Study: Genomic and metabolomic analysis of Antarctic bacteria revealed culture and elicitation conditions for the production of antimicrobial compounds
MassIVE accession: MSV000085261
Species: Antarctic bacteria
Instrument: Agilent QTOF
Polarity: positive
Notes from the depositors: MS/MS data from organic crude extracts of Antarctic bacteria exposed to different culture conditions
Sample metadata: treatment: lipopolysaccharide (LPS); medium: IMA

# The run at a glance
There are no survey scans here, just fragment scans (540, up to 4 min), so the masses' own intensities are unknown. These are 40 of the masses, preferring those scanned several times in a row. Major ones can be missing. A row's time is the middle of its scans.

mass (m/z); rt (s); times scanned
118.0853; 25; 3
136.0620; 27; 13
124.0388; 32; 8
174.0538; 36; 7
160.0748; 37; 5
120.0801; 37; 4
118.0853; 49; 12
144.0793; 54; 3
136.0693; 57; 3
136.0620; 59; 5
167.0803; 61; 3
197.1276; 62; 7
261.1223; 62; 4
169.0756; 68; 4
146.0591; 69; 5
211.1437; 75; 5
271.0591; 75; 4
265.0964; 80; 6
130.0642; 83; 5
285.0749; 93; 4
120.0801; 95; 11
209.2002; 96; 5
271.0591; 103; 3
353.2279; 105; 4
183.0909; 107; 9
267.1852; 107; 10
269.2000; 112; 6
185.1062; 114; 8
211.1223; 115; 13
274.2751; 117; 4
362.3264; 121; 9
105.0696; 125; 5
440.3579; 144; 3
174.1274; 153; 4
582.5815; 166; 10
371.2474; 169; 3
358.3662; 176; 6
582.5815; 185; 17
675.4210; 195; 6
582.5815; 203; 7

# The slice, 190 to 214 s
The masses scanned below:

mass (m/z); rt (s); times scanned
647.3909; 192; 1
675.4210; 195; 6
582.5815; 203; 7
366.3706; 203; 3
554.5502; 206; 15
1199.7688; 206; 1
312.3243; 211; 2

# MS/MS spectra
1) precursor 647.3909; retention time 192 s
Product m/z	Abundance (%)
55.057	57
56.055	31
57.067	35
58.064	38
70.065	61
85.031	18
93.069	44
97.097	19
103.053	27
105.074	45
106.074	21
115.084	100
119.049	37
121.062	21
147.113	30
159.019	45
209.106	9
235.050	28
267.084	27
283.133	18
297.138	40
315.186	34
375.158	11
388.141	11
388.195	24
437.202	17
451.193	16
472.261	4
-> By mass alone: 70.065 C4H8N+, 58.064 C3H8N+. No confident formula. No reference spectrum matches.

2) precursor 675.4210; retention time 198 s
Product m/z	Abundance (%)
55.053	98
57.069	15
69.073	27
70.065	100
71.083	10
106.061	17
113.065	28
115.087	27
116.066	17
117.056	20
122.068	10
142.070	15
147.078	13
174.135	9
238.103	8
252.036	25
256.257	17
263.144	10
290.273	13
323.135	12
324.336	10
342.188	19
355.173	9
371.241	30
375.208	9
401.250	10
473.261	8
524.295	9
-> By mass alone: 115.087 C5H11N2O+, 70.065 C4H8N+, 57.069 C4H9+, 55.053 C4H7+. No confident formula. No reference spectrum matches.

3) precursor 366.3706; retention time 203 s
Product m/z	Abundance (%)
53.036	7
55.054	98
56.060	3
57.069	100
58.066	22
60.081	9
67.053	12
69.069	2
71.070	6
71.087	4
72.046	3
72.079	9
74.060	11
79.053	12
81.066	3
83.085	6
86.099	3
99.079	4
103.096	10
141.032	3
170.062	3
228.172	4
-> Formula candidates: C24H48NO+, score 0.83. If right, neutral C24H47NO, [M+H]+. If C24H48NO+: assigned ions: 83.085 C6H11+, 79.053 C6H7+, 74.060 C3H8NO+, 72.079 C4H10N+, 67.053 C5H7+, 60.081 C3H10N+, 58.066 C3H8N+, 57.069 C4H9+, 55.054 C4H7+. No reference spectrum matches.

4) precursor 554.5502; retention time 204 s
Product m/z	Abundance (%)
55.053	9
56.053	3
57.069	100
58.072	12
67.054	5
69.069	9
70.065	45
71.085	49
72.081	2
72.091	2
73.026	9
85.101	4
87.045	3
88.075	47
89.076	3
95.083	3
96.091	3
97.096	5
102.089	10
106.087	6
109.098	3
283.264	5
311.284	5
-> Ion formula probably C35H72NO3+. Estimated probability 0.88.
Annotated peaks: 283.264: C18H35O2+; 71.085: C5H11+; 69.069: C5H9+; 67.054: C5H7+; 57.069: C4H9+; 55.053: C4H7+

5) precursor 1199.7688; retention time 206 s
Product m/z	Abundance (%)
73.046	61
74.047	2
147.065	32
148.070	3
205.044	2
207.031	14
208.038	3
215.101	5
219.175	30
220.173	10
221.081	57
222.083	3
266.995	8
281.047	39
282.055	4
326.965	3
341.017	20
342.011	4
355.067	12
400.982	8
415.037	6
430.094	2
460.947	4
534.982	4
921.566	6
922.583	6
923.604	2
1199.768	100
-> Likely siloxane background ion. Estimated probability 0.95.

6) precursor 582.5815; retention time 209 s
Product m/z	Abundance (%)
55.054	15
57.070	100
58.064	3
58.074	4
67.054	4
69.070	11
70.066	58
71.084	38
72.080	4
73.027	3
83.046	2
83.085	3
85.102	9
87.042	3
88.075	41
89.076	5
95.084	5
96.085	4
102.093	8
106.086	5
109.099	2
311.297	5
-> Formula candidates: C37H76NO3+, score 0.73. If right, neutral C37H75NO3, [M+H]+. If C37H76NO3+: fragments: 106.086 C4H12NO2+, 95.084 C7H11+, 88.075 C4H10NO+, 85.102 C6H13+, 71.084 C5H11+, 70.066 C4H8N+, 69.070 C5H9+, 57.070 C4H9+, 55.054 C4H7+. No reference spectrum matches.

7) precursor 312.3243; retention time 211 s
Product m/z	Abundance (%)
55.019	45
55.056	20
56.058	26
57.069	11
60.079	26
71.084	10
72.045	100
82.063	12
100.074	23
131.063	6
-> Composition C20H42NO+; not identified further. Estimated probability 0.99.
Annotated peaks: 100.074: C5H10NO+; 72.045: C3H6NO+; 71.084: C5H11+; 60.079: C3H10N+; 57.069: C4H9+; 55.019: C3H3O+

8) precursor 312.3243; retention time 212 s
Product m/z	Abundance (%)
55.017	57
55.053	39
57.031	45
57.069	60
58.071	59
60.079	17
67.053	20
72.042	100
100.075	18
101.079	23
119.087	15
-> Ion C20H42NO+, likely [M+H]+ of C20H41NO; structure open. Much of the strong signal is not assigned to this ion.

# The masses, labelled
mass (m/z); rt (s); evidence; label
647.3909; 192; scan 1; unknown
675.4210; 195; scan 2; unknown
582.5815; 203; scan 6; unknown
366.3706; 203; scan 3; unknown
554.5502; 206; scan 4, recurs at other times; tentatively C35H72NO3+ (perhaps background, or a peak's tail)
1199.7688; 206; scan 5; probably a siloxane background ion
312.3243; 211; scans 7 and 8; probably C20H41NO [M+H]+ (the spectrum may be mixed)